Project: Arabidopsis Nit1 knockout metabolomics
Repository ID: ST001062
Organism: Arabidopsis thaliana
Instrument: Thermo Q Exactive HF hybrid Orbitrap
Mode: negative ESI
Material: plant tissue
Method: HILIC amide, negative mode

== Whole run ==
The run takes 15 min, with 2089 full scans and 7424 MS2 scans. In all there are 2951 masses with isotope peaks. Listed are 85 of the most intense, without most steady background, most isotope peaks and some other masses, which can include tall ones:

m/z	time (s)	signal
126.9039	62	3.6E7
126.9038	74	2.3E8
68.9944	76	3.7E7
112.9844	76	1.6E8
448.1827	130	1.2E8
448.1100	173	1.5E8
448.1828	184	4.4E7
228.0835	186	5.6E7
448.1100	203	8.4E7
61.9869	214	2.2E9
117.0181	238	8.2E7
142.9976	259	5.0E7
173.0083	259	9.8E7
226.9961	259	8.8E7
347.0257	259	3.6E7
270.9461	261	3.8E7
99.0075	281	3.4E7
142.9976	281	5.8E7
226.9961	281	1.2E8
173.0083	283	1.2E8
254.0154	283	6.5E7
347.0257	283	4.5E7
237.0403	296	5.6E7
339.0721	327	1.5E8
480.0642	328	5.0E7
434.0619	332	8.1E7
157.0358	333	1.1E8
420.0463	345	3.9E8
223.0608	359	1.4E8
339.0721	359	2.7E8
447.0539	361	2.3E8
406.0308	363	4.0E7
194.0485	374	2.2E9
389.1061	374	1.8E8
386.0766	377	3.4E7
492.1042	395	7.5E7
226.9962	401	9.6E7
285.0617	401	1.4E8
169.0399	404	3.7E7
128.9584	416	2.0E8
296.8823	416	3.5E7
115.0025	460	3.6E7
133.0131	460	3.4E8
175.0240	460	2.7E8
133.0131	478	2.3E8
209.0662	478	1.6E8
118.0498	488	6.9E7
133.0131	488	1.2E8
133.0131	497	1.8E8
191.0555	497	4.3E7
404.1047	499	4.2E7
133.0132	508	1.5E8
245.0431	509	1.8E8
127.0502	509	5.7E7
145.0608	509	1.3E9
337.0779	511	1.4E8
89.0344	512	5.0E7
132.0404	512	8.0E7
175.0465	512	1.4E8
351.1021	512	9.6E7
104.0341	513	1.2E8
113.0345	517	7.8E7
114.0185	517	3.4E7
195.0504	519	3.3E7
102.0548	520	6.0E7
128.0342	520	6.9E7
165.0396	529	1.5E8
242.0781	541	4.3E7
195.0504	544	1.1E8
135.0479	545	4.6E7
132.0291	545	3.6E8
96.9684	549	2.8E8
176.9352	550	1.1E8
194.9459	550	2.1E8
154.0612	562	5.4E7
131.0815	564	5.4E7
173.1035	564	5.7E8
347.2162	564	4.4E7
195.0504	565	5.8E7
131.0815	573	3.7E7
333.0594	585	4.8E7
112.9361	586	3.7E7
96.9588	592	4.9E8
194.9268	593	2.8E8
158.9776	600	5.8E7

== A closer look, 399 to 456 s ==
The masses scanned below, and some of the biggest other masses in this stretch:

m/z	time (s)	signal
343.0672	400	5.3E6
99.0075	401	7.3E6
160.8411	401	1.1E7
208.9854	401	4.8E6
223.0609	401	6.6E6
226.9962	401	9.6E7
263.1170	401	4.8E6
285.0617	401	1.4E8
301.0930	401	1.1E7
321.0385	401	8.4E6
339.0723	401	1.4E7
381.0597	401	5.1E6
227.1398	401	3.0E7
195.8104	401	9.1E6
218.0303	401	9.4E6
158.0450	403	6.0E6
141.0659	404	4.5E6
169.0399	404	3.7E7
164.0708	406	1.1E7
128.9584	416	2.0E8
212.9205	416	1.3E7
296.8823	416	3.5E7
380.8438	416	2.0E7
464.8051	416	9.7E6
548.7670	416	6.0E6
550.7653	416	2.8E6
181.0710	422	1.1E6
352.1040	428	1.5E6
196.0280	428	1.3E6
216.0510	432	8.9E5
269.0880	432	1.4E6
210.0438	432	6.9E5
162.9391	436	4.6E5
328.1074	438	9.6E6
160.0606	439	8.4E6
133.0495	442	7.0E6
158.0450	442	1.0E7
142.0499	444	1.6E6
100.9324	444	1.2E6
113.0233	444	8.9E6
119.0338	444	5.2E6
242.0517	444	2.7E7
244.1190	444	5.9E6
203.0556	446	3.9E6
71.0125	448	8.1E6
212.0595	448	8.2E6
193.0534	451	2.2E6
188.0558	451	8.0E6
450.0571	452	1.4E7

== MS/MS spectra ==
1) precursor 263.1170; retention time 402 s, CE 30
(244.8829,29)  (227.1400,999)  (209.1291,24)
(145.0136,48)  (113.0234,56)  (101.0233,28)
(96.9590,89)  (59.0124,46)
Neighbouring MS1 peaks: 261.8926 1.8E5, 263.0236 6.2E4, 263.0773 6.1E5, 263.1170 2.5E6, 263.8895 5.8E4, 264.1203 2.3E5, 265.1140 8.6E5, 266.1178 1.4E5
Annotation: Composition C11H20ClN2O3-; not identified further. This ion alone may not settle the call.

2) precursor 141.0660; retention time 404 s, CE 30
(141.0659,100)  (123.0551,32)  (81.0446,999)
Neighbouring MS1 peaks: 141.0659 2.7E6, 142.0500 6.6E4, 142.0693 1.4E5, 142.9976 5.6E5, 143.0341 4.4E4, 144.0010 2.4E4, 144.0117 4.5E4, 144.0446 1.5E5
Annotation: Composition C6H9N2O2-; not identified further.
Fragment ions:
81.0446: C4H5N2- (loss of C2H4O2)
141.0659: C6H9N2O2- (precursor)

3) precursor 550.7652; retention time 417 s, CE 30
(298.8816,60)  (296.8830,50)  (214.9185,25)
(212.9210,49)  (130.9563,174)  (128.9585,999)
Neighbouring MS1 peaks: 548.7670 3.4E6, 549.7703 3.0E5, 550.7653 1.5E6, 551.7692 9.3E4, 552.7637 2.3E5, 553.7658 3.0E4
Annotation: Reads as inorganic or metal-containing ion.

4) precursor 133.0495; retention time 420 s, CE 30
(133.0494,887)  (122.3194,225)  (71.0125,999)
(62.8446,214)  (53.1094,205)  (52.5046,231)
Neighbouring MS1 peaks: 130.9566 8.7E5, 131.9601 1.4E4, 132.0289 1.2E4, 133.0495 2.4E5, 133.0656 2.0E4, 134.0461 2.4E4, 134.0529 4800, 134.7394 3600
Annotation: Ion formula probably C5H9O4-. A better scan would help confirm this.
Fragment ions:
71.0125: C3H3O2- (loss of C2H6O2)
133.0494: C5H9O4- (precursor)

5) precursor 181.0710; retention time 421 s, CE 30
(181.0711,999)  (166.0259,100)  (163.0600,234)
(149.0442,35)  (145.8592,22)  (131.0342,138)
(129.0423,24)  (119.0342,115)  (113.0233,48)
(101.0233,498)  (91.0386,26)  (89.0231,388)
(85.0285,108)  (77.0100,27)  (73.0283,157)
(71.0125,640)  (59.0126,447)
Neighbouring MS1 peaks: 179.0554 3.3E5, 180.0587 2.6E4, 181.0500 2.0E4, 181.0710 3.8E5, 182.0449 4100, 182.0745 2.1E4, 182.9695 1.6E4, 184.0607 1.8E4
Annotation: Tentative: Mannitol (C6H14O6, [M-H]-), OCC(O)C(O)C(O)C(O)CO, or a close isomer.
Fragment ions:
59.0126: C2H3O2- (loss of C4H10O4)
71.0125: C3H3O2-
73.0283: C3H5O2- (loss of C3H8O4)
85.0285: C4H5O2-
89.0231: C3H5O3- (loss of C3H8O3)
101.0233: C4H5O3-
113.0233: C5H5O3-
119.0342: C4H7O4- (loss of C2H6O2)
131.0342: C5H7O4-
149.0442: C5H9O5- (loss of CH4O)
163.0600: C6H11O5- (loss of H2O)
181.0711: C6H13O6- (precursor)

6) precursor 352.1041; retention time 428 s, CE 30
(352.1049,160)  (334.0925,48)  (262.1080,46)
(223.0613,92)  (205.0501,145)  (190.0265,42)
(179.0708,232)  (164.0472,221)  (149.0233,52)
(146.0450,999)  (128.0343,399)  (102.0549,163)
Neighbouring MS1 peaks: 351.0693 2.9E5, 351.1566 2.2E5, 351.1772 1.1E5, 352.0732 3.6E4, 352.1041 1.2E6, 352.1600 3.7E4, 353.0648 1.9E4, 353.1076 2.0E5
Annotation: Likely formula C16H19NO8 ([M-H]-, ion C16H18NO8-). Class: Carboxylic acids and derivatives.
Fragment ions:
102.0549: C4H8NO2-
128.0343: C5H6NO3-
146.0450: C5H8NO4-
149.0233: C8H5O3-
164.0472: C9H8O3-•
179.0708: C10H11O3- (loss of C6H7NO5)
205.0501: C11H9O4- (loss of C5H9NO4)
262.1080: C14H16NO4- (loss of C2H2O4)
334.0925: C16H16NO7- (loss of H2O)
Chance of each structure for C16H19NO8 [M-H]-:
19% COc1cc(C=CC(=O)NC(CCC(=O)O)C(=O)O)cc(OC)c1O (in silico)
81% other

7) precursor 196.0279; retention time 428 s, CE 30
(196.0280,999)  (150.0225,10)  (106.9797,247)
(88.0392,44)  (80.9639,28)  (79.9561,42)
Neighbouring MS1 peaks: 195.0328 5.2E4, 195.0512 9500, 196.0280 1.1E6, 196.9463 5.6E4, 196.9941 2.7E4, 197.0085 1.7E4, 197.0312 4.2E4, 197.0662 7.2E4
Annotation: Ion formula probably C5H10NO5S-.
Fragment ions:
80.9639: HO3S- (loss of C5H9NO2)
88.0392: C3H6NO2- (loss of C2H4O3S)
106.9797: C2H3O3S- (loss of C3H7NO2)
150.0225: C4H8NO3S- (loss of CH2O2)
196.0280: C5H10NO5S- (precursor)

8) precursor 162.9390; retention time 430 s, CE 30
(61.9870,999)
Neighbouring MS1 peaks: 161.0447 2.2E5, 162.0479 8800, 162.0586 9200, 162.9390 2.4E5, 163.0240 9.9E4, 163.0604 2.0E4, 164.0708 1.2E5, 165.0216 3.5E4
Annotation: Reads as inorganic or metal-containing ion.

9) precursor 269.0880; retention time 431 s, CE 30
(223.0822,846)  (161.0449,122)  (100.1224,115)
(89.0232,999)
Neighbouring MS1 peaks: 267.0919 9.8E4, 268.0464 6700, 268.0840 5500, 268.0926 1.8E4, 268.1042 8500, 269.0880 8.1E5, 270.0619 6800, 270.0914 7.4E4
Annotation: Composition C9H17O9-; not identified further.
Fragment ions:
89.0232: C3H5O3- (loss of C6H12O6)
161.0449: C6H9O5- (loss of C3H8O4)

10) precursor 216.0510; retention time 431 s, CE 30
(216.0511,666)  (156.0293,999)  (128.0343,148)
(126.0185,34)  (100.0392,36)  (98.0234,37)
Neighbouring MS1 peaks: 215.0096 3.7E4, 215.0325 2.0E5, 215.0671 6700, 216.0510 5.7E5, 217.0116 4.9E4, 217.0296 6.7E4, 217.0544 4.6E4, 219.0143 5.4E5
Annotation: Composition C8H10NO6-; not identified further.
Fragment ions:
128.0343: C5H6NO3- (loss of C3H4O3)
156.0293: C6H6NO4- (loss of C2H4O2)
216.0511: C8H10NO6- (precursor)

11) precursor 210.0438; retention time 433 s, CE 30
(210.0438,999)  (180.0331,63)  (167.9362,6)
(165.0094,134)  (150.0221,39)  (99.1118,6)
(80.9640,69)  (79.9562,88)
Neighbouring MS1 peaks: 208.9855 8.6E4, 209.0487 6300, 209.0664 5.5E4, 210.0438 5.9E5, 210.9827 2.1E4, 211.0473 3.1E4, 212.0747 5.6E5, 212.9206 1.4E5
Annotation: Composition C6H12NO5S-; not identified further.
Fragment ions:
80.9640: HO3S- (loss of C6H11NO2)
150.0221: C4H8NO3S- (loss of C2H4O2)
180.0331: C5H10NO4S- (loss of CH2O)
210.0438: C6H12NO5S- (precursor)

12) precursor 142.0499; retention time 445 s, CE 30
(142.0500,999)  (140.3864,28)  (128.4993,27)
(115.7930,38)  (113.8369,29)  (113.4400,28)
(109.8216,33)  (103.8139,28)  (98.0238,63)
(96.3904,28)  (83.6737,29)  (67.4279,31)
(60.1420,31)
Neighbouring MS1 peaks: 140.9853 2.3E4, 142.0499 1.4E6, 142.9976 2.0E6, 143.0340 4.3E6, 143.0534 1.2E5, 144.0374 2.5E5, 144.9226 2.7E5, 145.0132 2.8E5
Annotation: Ion formula probably C6H8NO3-. May be an in-source fragment.

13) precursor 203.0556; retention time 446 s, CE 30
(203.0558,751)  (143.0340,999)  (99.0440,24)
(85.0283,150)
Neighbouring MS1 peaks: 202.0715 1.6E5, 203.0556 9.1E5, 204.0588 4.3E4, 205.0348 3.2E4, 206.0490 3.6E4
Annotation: Ion formula probably C8H11O6-.
Fragment ions:
85.0283: C4H5O2- (loss of C4H6O4)
143.0340: C6H7O4- (loss of C2H4O2)
203.0558: C8H11O6- (precursor)

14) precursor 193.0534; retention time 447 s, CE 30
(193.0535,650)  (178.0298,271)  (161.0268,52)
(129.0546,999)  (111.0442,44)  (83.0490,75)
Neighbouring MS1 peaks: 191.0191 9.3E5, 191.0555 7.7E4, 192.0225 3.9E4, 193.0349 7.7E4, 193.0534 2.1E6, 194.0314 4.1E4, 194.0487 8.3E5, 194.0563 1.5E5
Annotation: Composition C7H13O4S-; not identified further.
Fragment ions:
83.0490: C5H7O- (loss of C2H6O3S)
111.0442: C6H7O2-
129.0546: C6H9O3- (loss of CH4OS)
161.0268: C6H9O3S- (loss of CH4O)
193.0535: C7H13O4S- (precursor)

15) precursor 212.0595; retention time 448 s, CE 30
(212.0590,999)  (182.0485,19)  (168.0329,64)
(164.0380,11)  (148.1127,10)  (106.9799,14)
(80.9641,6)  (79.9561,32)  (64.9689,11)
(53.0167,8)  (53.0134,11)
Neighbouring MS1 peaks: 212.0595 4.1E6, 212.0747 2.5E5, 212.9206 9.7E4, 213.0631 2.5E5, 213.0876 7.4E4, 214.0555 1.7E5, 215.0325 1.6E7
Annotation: Likely formula C6H15NO5S ([M-H]-, ion C6H14NO5S-). Class: Organic sulfonic acids and derivatives.
Fragment ions:
64.9689: HO2S- (loss of C6H13NO3)
80.9641: HO3S- (loss of C6H13NO2)
106.9799: C2H3O3S- (loss of C4H11NO2)
164.0380: C5H10NO3S- (loss of CH4O2)
168.0329: C4H10NO4S- (loss of C2H4O)
182.0485: C5H12NO4S- (loss of CH2O)
212.0590: C6H14NO5S- (precursor)
Chance of each structure for C6H15NO5S [M-H]-:
45% O=S(=O)(O)CCN(CCO)CCO
7% CC[N+]([O-])(CCO)CCS(=O)(=O)O (in silico)
48% other

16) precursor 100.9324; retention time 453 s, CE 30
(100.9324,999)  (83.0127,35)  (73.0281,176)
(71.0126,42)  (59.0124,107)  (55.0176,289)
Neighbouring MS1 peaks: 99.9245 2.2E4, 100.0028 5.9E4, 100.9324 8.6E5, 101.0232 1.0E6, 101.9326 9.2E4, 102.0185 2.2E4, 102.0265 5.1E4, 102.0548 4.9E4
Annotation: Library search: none. No confident formula. The spectrum may be mixed.

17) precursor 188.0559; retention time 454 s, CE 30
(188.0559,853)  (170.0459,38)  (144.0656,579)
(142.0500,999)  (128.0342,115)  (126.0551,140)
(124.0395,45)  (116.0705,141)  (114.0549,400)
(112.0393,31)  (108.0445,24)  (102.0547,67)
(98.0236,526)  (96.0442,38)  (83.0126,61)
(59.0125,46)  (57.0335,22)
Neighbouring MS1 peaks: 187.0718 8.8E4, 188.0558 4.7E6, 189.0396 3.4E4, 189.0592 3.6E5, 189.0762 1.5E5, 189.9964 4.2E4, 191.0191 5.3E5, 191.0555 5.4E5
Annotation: Composition C7H10NO5-; not identified further.
Fragment ions:
59.0125: C2H3O2- (loss of C5H7NO3)
83.0126: C4H3O2- (loss of C3H7NO3)
98.0236: C4H4NO2- (loss of C3H6O3)
102.0547: C4H8NO2- (loss of C3H2O3)
114.0549: C5H8NO2- (loss of C2H2O3)
116.0705: C5H10NO2- (loss of C2O3)
124.0395: C6H6NO2- (loss of CH2O2 + H2O)
126.0551: C6H8NO2- (loss of CH2O3)
128.0342: C5H6NO3- (loss of C2H4O2)
142.0500: C6H8NO3- (loss of CH2O2)
144.0656: C6H10NO3- (loss of CO2)
188.0559: C7H10NO5- (precursor)

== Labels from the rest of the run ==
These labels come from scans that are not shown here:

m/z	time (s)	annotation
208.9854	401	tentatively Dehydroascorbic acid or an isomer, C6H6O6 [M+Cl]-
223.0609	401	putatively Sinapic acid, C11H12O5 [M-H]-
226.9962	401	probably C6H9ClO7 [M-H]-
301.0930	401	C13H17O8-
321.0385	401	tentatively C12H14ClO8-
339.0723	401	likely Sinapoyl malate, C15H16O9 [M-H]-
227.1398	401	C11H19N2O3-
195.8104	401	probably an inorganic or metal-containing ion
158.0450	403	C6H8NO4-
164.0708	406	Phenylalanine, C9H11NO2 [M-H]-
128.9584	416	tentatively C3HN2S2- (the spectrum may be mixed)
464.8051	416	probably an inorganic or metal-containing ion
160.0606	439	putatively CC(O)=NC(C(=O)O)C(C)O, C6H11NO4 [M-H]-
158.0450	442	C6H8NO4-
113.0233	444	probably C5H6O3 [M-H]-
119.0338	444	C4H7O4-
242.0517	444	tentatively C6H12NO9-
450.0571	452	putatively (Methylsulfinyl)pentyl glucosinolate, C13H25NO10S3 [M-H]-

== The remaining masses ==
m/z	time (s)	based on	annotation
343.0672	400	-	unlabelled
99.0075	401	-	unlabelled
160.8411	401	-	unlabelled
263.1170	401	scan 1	probably C11H20ClN2O3-
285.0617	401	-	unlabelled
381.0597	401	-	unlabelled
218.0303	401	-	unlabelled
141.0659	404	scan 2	C6H9N2O2-
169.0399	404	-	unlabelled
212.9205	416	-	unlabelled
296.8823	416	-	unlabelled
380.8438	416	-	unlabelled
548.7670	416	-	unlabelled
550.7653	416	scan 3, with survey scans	probably an isotope peak of 548.7670
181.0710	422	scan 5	tentatively Mannitol or an isomer, C6H14O6 [M-H]-
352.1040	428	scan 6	probably C16H19NO8 [M-H]-
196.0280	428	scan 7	tentatively C5H10NO5S-
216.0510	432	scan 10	C8H10NO6-
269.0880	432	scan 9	C9H17O9-
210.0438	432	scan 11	C6H12NO5S-
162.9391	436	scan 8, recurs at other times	probably an inorganic or metal-containing ion (perhaps background, or a peak's tail)
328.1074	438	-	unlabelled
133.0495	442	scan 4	tentatively C5H9O4-
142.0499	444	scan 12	tentatively C6H8NO3-
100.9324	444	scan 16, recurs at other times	unlabelled (perhaps background, or a peak's tail)
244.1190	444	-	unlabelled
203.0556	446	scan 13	tentatively C8H11O6-
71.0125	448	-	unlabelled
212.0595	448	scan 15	probably C6H15NO5S [M-H]-
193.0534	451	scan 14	C7H13O4S-
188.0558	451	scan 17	C7H10NO5-